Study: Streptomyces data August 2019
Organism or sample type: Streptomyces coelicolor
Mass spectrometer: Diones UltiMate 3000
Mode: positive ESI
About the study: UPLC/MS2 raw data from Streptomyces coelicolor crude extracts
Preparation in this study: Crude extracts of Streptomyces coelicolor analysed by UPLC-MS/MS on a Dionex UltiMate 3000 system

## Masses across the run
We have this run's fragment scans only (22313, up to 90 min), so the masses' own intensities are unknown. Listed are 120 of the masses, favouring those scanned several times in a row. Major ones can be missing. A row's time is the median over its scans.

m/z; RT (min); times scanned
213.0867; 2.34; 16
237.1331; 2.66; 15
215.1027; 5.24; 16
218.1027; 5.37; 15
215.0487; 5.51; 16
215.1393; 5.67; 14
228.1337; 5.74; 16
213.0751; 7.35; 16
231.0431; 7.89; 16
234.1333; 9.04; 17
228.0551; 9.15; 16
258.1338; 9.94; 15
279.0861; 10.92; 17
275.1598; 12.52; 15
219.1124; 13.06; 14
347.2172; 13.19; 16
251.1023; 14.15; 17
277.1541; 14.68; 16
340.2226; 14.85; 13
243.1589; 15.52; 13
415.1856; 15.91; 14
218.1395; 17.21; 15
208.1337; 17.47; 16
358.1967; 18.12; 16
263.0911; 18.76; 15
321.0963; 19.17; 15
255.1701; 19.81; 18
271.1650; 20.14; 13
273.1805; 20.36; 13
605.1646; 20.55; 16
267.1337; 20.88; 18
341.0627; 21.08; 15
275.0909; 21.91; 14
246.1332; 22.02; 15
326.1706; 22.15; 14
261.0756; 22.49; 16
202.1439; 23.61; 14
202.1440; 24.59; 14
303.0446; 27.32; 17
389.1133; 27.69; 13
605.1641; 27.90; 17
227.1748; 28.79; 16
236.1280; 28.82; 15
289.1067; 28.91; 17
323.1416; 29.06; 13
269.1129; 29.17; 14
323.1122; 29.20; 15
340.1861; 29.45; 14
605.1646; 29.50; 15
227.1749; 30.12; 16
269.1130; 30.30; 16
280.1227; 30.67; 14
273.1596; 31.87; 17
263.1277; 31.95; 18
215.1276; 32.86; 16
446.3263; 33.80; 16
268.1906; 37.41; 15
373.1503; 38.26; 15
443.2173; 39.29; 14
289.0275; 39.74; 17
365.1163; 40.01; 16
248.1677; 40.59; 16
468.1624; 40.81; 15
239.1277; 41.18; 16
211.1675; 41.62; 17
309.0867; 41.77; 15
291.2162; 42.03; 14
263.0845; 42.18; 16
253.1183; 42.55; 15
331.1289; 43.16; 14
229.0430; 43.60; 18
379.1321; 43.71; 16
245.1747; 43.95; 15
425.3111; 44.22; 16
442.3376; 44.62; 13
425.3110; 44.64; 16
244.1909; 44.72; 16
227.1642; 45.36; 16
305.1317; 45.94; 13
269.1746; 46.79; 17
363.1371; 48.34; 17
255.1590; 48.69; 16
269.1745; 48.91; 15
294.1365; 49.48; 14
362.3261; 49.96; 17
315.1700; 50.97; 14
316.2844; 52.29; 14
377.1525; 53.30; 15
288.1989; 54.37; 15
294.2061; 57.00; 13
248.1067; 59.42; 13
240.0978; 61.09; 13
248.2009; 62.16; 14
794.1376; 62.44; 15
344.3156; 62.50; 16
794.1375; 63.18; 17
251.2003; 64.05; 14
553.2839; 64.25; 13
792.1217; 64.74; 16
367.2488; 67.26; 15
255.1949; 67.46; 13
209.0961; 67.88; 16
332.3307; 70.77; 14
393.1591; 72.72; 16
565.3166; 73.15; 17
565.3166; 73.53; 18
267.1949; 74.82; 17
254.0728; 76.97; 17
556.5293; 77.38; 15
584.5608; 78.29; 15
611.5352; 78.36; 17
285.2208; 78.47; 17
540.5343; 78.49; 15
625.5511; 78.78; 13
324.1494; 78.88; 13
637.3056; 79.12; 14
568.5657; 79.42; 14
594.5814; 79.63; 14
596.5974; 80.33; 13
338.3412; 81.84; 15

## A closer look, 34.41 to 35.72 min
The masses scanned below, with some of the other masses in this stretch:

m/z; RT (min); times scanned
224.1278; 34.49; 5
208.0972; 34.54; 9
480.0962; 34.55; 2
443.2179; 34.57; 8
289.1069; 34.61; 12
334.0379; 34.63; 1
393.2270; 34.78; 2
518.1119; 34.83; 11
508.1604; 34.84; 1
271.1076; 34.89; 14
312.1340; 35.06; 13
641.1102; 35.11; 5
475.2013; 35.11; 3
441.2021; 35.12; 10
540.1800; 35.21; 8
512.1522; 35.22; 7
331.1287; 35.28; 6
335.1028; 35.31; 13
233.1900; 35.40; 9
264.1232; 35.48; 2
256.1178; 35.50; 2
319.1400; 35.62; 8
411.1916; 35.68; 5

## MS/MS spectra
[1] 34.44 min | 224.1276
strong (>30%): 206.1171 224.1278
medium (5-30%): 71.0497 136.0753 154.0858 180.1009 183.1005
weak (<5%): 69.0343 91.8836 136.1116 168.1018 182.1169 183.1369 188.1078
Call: The ion is C12H18NO3+. Confidence 1.00.
Annotated peaks: 224.1278 C12H18NO3+ (precursor); 206.1171 C12H16NO2+ (H2O lost); 183.1005 C10H15O3+ (C2H3N lost); 182.1169 C10H16NO2+ (C2H2O lost); 180.1009 C10H14NO2+ (C2H4O lost); 168.1018 C9H14NO2+ (C3H4O lost); 154.0858 C8H12NO2+ (C4H6O lost); 136.1116 C9H14N+ (C3H4O3 lost); 136.0753 C8H10NO+ (C4H8O2 lost); 71.0497 C4H7O+; 69.0343 C4H5O+

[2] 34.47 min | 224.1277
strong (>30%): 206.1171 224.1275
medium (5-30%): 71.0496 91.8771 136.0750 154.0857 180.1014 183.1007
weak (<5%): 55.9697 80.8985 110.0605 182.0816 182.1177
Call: The ion is C12H18NO3+. Confidence 1.00.
Annotated peaks: 224.1275 C12H18NO3+ (precursor); 206.1171 C12H16NO2+ (H2O lost); 183.1007 C10H15O3+ (C2H3N lost); 182.1177 C10H16NO2+ (C2H2O lost); 182.0816 C9H12NO3+ (C3H6 lost); 180.1014 C10H14NO2+ (C2H4O lost); 154.0857 C8H12NO2+ (C4H6O lost); 136.0750 C8H10NO+ (C4H8O2 lost); 110.0605 C6H8NO+; 71.0496 C4H7O+

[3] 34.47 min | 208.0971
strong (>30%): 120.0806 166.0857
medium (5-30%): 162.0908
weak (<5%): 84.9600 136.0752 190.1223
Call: Putatively N-acetylphenylalanine (C11H13NO3, [M+H]+): CC(=O)NC(Cc1ccccc1)C(=O)O.
Annotated peaks: 166.0857 C9H12NO2+ (C2H2O lost); 162.0908 C10H12NO+ (CH2O2 lost); 120.0806 C8H10N+ phenylalanine immonium

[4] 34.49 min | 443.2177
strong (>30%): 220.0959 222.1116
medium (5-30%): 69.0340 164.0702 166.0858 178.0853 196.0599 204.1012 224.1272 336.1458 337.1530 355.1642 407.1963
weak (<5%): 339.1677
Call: Ion formula probably C24H31N2O6+. Confidence 0.74.
Annotated peaks: 407.1963 C24H27N2O4+ (2 H2O lost); 355.1642 C20H23N2O4+ (C4H8O2 lost); 339.1677 C20H23N2O3+; 337.1530 C20H21N2O3+; 224.1272 C12H18NO3+; 222.1116 C12H16NO3+; 220.0959 C12H14NO3+; 204.1012 C12H14NO2+; 196.0599 C9H10NO4+; 178.0853 C10H12NO2+; 166.0858 C9H12NO2+; 164.0702 C9H10NO2+; 69.0340 C4H5O+

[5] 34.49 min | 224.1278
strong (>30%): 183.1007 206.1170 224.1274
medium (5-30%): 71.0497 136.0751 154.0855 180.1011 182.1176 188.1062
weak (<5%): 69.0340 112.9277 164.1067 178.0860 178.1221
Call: The ion is C12H18NO3+. Confidence 1.00.
Annotated peaks: 224.1274 C12H18NO3+ (precursor); 206.1170 C12H16NO2+ (H2O lost); 188.1062 C12H14NO+ (2 H2O lost); 183.1007 C10H15O3+ (C2H3N lost); 182.1176 C10H16NO2+ (C2H2O lost); 180.1011 C10H14NO2+ (C2H4O lost); 178.1221 C11H16NO+ (CH2O2 lost); 178.0860 C10H12NO2+ (C2H6O lost); 164.1067 C10H14NO+ (C2H4O2 lost); 154.0855 C8H12NO2+ (C4H6O lost); 136.0751 C8H10NO+ (C4H8O2 lost); 71.0497 C4H7O+; 69.0340 C4H5O+

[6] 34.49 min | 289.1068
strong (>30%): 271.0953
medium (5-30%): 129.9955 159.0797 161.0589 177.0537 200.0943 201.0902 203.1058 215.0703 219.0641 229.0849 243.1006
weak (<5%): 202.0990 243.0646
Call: C16H17O5+; most likely C16H16O5 as [M+H]+. No structure assigned. Confidence 0.98.
Annotated peaks: 271.0953 C16H15O4+ (H2O lost); 243.1006 C15H15O3+ (CH2O2 lost); 243.0646 C14H11O4+ (C2H6O lost); 229.0849 C14H13O3+ (C2H4O2 lost); 219.0641 C12H11O4+ (C4H6O lost); 215.0703 C13H11O3+ (C3H6O2 lost); 203.1058 C13H15O2+ (C3H2O3 lost); 201.0902 C13H13O2+ (C3H4O3 lost); 177.0537 C10H9O3+; 161.0589 C10H9O2+; 159.0797 C11H11O+

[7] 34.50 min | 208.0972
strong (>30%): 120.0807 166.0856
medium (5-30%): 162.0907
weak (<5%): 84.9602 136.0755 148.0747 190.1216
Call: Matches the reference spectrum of N-acetylphenylalanine. Formula C11H13NO3, ion [M+H]+, structure CC(=O)NC(Cc1ccccc1)C(=O)O. Belongs to Organic acids and derivatives > Carboxylic acids and derivatives.
Annotated peaks: 166.0856 C9H12NO2+ (C2H2O lost); 162.0907 C10H12NO+ (CH2O2 lost); 120.0807 C8H10N+ phenylalanine immonium

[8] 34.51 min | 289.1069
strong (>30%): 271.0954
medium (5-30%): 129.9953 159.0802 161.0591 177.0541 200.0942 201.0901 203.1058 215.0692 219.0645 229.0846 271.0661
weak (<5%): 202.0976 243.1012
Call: C16H17O5+; most likely C16H16O5 as [M+H]+. No structure assigned. Confidence 0.98.
Annotated peaks: 271.0954 C16H15O4+ (H2O lost); 229.0846 C14H13O3+ (C2H4O2 lost); 219.0645 C12H11O4+ (C4H6O lost); 215.0692 C13H11O3+ (C3H6O2 lost); 203.1058 C13H15O2+ (C3H2O3 lost); 201.0901 C13H13O2+ (C3H4O3 lost); 177.0541 C10H9O3+; 161.0591 C10H9O2+; 159.0802 C11H11O+

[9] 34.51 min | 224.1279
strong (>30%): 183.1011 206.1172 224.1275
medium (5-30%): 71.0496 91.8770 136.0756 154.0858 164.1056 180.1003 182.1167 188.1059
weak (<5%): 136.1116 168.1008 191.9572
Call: The ion is C12H18NO3+. Confidence 1.00.
Annotated peaks: 224.1275 C12H18NO3+ (precursor); 206.1172 C12H16NO2+ (H2O lost); 188.1059 C12H14NO+ (2 H2O lost); 183.1011 C10H15O3+ (C2H3N lost); 182.1167 C10H16NO2+ (C2H2O lost); 180.1003 C10H14NO2+ (C2H4O lost); 168.1008 C9H14NO2+ (C3H4O lost); 164.1056 C10H14NO+ (C2H4O2 lost); 154.0858 C8H12NO2+ (C4H6O lost); 136.1116 C9H14N+ (C3H4O3 lost); 136.0756 C8H10NO+ (C4H8O2 lost); 71.0496 C4H7O+

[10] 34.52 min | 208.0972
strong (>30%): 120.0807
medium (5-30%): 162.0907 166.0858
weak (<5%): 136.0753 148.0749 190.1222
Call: Putatively N-acetylphenylalanine (C11H13NO3, [M+H]+): CC(=O)NC(Cc1ccccc1)C(=O)O.
Annotated peaks: 166.0858 C9H12NO2+ (C2H2O lost); 162.0907 C10H12NO+ (CH2O2 lost); 120.0807 C8H10N+ phenylalanine immonium

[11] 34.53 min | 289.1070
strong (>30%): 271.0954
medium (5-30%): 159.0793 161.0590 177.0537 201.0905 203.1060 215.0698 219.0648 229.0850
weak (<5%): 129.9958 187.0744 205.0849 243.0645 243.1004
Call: C16H17O5+; most likely C16H16O5 as [M+H]+. No structure assigned. Confidence 0.99.
Annotated peaks: 271.0954 C16H15O4+ (H2O lost); 243.1004 C15H15O3+ (CH2O2 lost); 229.0850 C14H13O3+ (C2H4O2 lost); 219.0648 C12H11O4+ (C4H6O lost); 215.0698 C13H11O3+ (C3H6O2 lost); 203.1060 C13H15O2+ (C3H2O3 lost); 201.0905 C13H13O2+ (C3H4O3 lost); 177.0537 C10H9O3+; 161.0590 C10H9O2+; 159.0793 C11H11O+

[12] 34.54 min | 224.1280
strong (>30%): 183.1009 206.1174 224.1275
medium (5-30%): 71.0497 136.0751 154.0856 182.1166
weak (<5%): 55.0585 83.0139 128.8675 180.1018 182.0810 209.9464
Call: The ion is C12H18NO3+. Confidence 1.00.
Annotated peaks: 224.1275 C12H18NO3+ (precursor); 206.1174 C12H16NO2+ (H2O lost); 183.1009 C10H15O3+ (C2H3N lost); 182.1166 C10H16NO2+ (C2H2O lost); 182.0810 C9H12NO3+ (C3H6 lost); 180.1018 C10H14NO2+ (C2H4O lost); 154.0856 C8H12NO2+ (C4H6O lost); 136.0751 C8H10NO+ (C4H8O2 lost); 71.0497 C4H7O+

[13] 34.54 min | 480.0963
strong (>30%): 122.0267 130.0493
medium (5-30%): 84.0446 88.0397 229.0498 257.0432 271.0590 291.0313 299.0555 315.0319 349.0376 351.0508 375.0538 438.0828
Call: C21H22NO10S+; most likely C21H21NO10S as [M+H]+. No structure assigned. Confidence 0.97. Likely class: Carboxylic acids and derivatives.
Annotated peaks: 438.0828 C19H20NO9S+ (C2H2O lost); 375.0538 C18H15O7S+; 351.0508 C16H15O7S+; 349.0376 C16H13O7S+; 299.0555 C16H11O6+; 291.0313 C14H11O5S+; 271.0590 C15H11O5+; 257.0432 C14H9O5+; 229.0498 C13H9O4+; 130.0493 C5H8NO3+; 122.0267 C3H8NO2S+; 88.0397 C3H6NO2+; 84.0446 C4H6NO+

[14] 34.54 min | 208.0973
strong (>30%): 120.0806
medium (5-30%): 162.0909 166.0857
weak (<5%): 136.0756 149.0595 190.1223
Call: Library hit: N-acetylphenylalanine; C11H13NO3; [M+H]+; c1cccc(CC(NC(C)=O)C(=O)O)c1. Class: Organic acids and derivatives > Carboxylic acids and derivatives.
Annotated peaks: 166.0857 C9H12NO2+ (C2H2O lost); 162.0909 C10H12NO+ (CH2O2 lost); 149.0595 C9H9O2+ from *C(Cc1ccccc1)C(=O)O; 120.0806 C8H10N+ phenylalanine immonium

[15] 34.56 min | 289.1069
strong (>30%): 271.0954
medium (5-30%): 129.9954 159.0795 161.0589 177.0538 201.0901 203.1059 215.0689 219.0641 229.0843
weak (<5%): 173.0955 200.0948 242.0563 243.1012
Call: C16H17O5+; most likely C16H16O5 as [M+H]+. No structure assigned. Confidence 0.99.
Annotated peaks: 271.0954 C16H15O4+ (H2O lost); 243.1012 C15H15O3+ (CH2O2 lost); 229.0843 C14H13O3+ (C2H4O2 lost); 219.0641 C12H11O4+ (C4H6O lost); 215.0689 C13H11O3+ (C3H6O2 lost); 203.1059 C13H15O2+ (C3H2O3 lost); 201.0901 C13H13O2+ (C3H4O3 lost); 177.0538 C10H9O3+; 173.0955 C12H13O+; 161.0589 C10H9O2+; 159.0795 C11H11O+

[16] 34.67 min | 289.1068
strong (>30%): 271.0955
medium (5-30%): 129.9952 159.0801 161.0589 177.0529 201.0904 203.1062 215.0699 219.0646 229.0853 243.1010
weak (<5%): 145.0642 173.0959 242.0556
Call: C16H17O5+; most likely C16H16O5 as [M+H]+. No structure assigned. Confidence 0.98.
Annotated peaks: 271.0955 C16H15O4+ (H2O lost); 243.1010 C15H15O3+ (CH2O2 lost); 229.0853 C14H13O3+ (C2H4O2 lost); 219.0646 C12H11O4+ (C4H6O lost); 215.0699 C13H11O3+ (C3H6O2 lost); 203.1062 C13H15O2+ (C3H2O3 lost); 201.0904 C13H13O2+ (C3H4O3 lost); 173.0959 C12H13O+; 161.0589 C10H9O2+; 159.0801 C11H11O+

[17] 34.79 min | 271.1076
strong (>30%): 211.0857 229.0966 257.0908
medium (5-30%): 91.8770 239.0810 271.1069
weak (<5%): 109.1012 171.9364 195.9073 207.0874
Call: C15H15N2O3+; most likely C15H14N2O3 as [M+H]+. No structure assigned. Confidence 1.00.
Annotated peaks: 271.1069 C15H15N2O3+ (precursor); 257.0908 C14H13N2O3+ (CH2 lost); 239.0810 C14H11N2O2+ (CH4O lost); 229.0966 C13H13N2O2+ (C2H2O lost); 211.0857 C13H11N2O+ (C2H4O2 lost)
Chance of each structure for C15H14N2O3 [M+H]+: Sphecoline C, COC(=O)c1cc2c([nH]c3ccccc32)c(C(C)O)n1 (0.14); COC(=O)c1cc2c([nH]c3ccccc32)c(CCO)n1 (in silico) (0.04); none of these (0.82)

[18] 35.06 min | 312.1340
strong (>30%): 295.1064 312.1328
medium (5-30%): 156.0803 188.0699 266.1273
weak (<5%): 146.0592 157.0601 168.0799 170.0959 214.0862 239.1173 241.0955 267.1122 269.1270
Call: C17H18N3O3+; most likely C17H17N3O3 as [M+H]+. No structure assigned. Confidence 0.83.
Annotated peaks: 312.1328 C17H18N3O3+ (precursor); 295.1064 C17H15N2O3+ (NH3 lost); 266.1273 C16H16N3O+ (CH2O2 lost); 188.0699 C11H10NO2+; 156.0803 C11H10N+

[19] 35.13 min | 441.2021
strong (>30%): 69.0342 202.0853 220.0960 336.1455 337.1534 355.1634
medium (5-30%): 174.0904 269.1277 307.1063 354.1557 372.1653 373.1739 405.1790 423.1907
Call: C24H29N2O6+; most likely C24H28N2O6 as [M+H]+. No structure assigned. Confidence 0.89.
Annotated peaks: 423.1907 C24H27N2O5+ (H2O lost); 405.1790 C24H25N2O4+ (2 H2O lost); 373.1739 C20H25N2O5+ (C4H4O lost); 355.1634 C20H23N2O4+ (C4H6O2 lost); 354.1557 C20H22N2O4+•; 337.1534 C20H21N2O3+; 307.1063 C18H15N2O3+; 269.1277 C16H17N2O2+; 220.0960 C12H14NO3+; 202.0853 C12H12NO2+; 174.0904 C11H12NO+; 69.0342 C4H5O+

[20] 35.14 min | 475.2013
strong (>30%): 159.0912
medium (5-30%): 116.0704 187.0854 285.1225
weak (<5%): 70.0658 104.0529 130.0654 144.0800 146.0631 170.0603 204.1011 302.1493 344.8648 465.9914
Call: C23H31N4O5S+; most likely C23H30N4O5S as [M+H]+. No structure assigned. Confidence 0.97.
Annotated peaks: 187.0854 C11H11N2O+; 159.0912 C10H11N2+; 146.0631 C6H12NOS+; 144.0800 C10H10N+; 116.0704 C5H10NO2+; 70.0658 C4H8N+
Chance of each structure for C23H30N4O5S [M+H]+: CSCCC(NC(C)=O)C(=O)NC(Cc1c[nH]c2ccccc12)C(=O)N1CCCC1C(=O)O (in silico) (0.22); none of these (0.78)

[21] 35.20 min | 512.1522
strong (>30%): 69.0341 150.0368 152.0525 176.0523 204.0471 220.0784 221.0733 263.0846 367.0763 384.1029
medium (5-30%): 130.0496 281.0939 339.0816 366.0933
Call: C22H30N3O7S2+; most likely C22H29N3O7S2 as [M+H]+. No structure assigned. Confidence 0.93. Likely class: Carboxylic acids and derivatives.
Annotated peaks: 384.1029 C16H22N3O4S2+; 367.0763 C16H19N2O4S2+; 366.0933 C16H20N3O3S2+; 339.0816 C15H19N2O3S2+; 221.0733 C11H13N2OS+; 220.0784 C12H14NOS+; 204.0471 C11H10NOS+; 176.0523 C10H10NS+; 152.0525 C8H10NS+; 150.0368 C8H8NS+; 130.0496 C5H8NO3+; 69.0341 C4H5O+

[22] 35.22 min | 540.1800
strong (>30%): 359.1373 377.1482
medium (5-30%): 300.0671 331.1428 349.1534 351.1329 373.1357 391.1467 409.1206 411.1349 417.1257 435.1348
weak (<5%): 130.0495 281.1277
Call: C27H30N3O7S+; most likely C27H29N3O7S as [M+H]+. No structure assigned. Confidence 0.95.
Annotated peaks: 417.1257 C24H21N2O3S+; 411.1349 C22H23N2O4S+; 409.1206 C22H21N2O4S+; 377.1482 C22H21N2O4+; 373.1357 C23H21N2OS+; 359.1373 C22H19N2O3+; 351.1329 C20H19N2O4+; 349.1534 C21H21N2O3+; 331.1428 C21H19N2O2+; 300.0671 C16H14NO3S+; 281.1277 C17H17N2O2+; 130.0495 C5H8NO3+

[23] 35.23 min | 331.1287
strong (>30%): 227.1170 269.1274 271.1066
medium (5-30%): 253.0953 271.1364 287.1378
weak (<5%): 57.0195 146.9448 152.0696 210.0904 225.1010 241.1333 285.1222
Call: C17H19N2O5+; most likely C17H18N2O5 as [M+H]+. No structure assigned. Confidence 0.92.
Annotated peaks: 287.1378 C16H19N2O3+ (CO2 lost); 285.1222 C16H17N2O3+ (CH2O2 lost); 271.1066 C15H15N2O3+ (C2H4O2 lost); 269.1274 C16H17N2O2+ (CH2O3 lost); 253.0953 C15H13N2O2+ (C2H6O3 lost); 227.1170 C14H15N2O+

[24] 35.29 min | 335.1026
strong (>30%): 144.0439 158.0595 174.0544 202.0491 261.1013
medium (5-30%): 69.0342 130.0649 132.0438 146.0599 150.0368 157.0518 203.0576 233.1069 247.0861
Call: C19H15N2O4+; most likely C19H14N2O4 as [M+H]+. No structure assigned. Confidence 0.95.
Annotated peaks: 261.1013 C17H13N2O+ (C2H2O3 lost); 247.0861 C16H11N2O+ (C3H4O3 lost); 233.1069 C16H13N2+; 202.0491 C11H8NO3+; 174.0544 C10H8NO2+; 158.0595 C10H8NO+; 157.0518 C10H7NO+•; 146.0599 C9H8NO+; 144.0439 C9H6NO+; 132.0438 C8H6NO+; 130.0649 C9H8N+; 69.0342 C4H5O+
Chance of each structure for C19H14N2O4 [M+H]+: 3-[2-(1H-indol-3-yloxy)-2-oxoethyl]indole-3-carboxylic acid, O=C(CC1(C(=O)O)C=Nc2ccccc21)Oc1c[nH]c2ccccc12 (0.05); bis(1H-indol-3-yl) propanedioate, O=C(CC(=O)Oc1c[nH]c2ccccc12)Oc1c[nH]c2ccccc12 (0.05); none of these (0.90)

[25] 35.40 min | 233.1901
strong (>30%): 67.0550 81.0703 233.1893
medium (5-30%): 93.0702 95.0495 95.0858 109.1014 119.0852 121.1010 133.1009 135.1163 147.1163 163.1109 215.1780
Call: The ion is C16H25O+. Confidence 1.00.
Annotated peaks: 233.1893 C16H25O+ (precursor); 215.1780 C16H23+ (H2O lost); 163.1109 C11H15O+ (C5H10 lost); 147.1163 C11H15+ (C5H10O lost); 135.1163 C10H15+ (C6H10O lost); 133.1009 C10H13+; 121.1010 C9H13+; 119.0852 C9H11+; 109.1014 C8H13+; 95.0858 C7H11+; 95.0495 C6H7O+; 93.0702 C7H9+; 81.0703 C6H9+; 67.0550 C5H7+

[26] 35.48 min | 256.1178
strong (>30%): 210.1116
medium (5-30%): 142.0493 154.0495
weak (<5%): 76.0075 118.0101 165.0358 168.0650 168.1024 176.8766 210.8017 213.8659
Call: C12H18NO5+; most likely C12H17NO5 as [M+H]+. No structure assigned. Confidence 0.98.
Annotated peaks: 210.1116 C11H16NO3+ (CH2O2 lost); 168.1024 C9H14NO2+ (C3H4O3 lost); 154.0495 C7H8NO3+; 142.0493 C6H8NO3+

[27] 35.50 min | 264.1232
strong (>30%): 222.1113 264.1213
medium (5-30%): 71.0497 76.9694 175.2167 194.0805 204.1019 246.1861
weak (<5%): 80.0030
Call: C14H18NO4+; most likely C14H17NO4 as [M+H]+. No structure assigned. Confidence 0.93.
Annotated peaks: 264.1213 C14H18NO4+ (precursor); 222.1113 C12H16NO3+ (C2H2O lost); 204.1019 C12H14NO2+ (C2H4O2 lost); 194.0805 C10H12NO3+ (C4H6O lost); 71.0497 C4H7O+
Chance of each structure for C14H17NO4 [M+H]+: CC(=O)Nc1cc2c(cc1C(=O)C(C)C)OCCO2 (0.13); none of these (0.87)

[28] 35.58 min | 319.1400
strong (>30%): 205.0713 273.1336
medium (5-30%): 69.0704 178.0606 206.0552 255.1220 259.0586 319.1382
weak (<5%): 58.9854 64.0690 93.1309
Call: C15H19N4O4+; most likely C15H18N4O4 as [M+H]+. No structure assigned. Confidence 0.99. Likely class: Carboxylic acids and derivatives.
Annotated peaks: 319.1382 C15H19N4O4+ (precursor); 273.1336 C14H17N4O2+ (CH2O2 lost); 255.1220 C14H15N4O+ (CH2O2 + H2O lost); 206.0552 C9H8N3O3+; 205.0713 C9H9N4O2+; 178.0606 C8H8N3O2+; 69.0704 C5H9+
Chance of each structure for C15H18N4O4 [M+H]+: CCC(C)C(NC(=O)c1ccc2nc(C)[nH]c(=O)c2n1)C(=O)O (in silico) (0.15); none of these (0.85)

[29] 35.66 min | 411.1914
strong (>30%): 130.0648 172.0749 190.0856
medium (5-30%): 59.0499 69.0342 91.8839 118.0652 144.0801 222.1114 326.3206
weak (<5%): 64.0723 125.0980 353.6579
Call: The ion is C23H27N2O5+. Confidence 0.97.
Annotated peaks: 222.1114 C12H16NO3+; 190.0856 C11H12NO2+; 172.0749 C11H10NO+; 144.0801 C10H10N+; 130.0648 C9H8N+; 118.0652 C8H8N+; 69.0342 C4H5O+; 59.0499 C3H7O+

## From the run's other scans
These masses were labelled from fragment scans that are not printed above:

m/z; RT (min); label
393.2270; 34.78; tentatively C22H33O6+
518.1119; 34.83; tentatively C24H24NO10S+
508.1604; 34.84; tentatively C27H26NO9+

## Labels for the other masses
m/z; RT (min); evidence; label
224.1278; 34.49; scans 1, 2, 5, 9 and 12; C12H18NO3+
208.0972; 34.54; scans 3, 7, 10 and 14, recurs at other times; putatively N-acetylphenylalanine, C11H13NO3 [M+H]+ (perhaps background, or a peak's tail)
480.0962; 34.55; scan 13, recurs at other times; probably C21H21NO10S [M+H]+ (perhaps background, or a peak's tail)
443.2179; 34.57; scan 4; tentatively C24H31N2O6+
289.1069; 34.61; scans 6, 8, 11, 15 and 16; probably C16H16O5 [M+H]+
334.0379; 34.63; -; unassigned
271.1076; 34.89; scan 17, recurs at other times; probably C15H14N2O3 [M+H]+ (perhaps background, or a peak's tail)
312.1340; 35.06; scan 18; probably C17H17N3O3 [M+H]+
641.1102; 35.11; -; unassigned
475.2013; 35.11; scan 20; probably C23H30N4O5S [M+H]+
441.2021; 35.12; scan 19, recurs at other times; probably C24H28N2O6 [M+H]+ (perhaps background, or a peak's tail)
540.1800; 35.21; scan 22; probably C27H29N3O7S [M+H]+
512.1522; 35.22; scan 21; probably C22H29N3O7S2 [M+H]+
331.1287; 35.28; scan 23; probably C17H18N2O5 [M+H]+
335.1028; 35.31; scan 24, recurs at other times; probably C19H14N2O4 [M+H]+ (perhaps background, or a peak's tail)
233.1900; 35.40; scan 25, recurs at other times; C16H25O+ (perhaps background, or a peak's tail)
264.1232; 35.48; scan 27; probably C14H17NO4 [M+H]+
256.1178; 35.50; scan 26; probably C12H17NO5 [M+H]+
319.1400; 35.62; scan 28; probably C15H18N4O4 [M+H]+
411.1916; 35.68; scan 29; C23H27N2O5+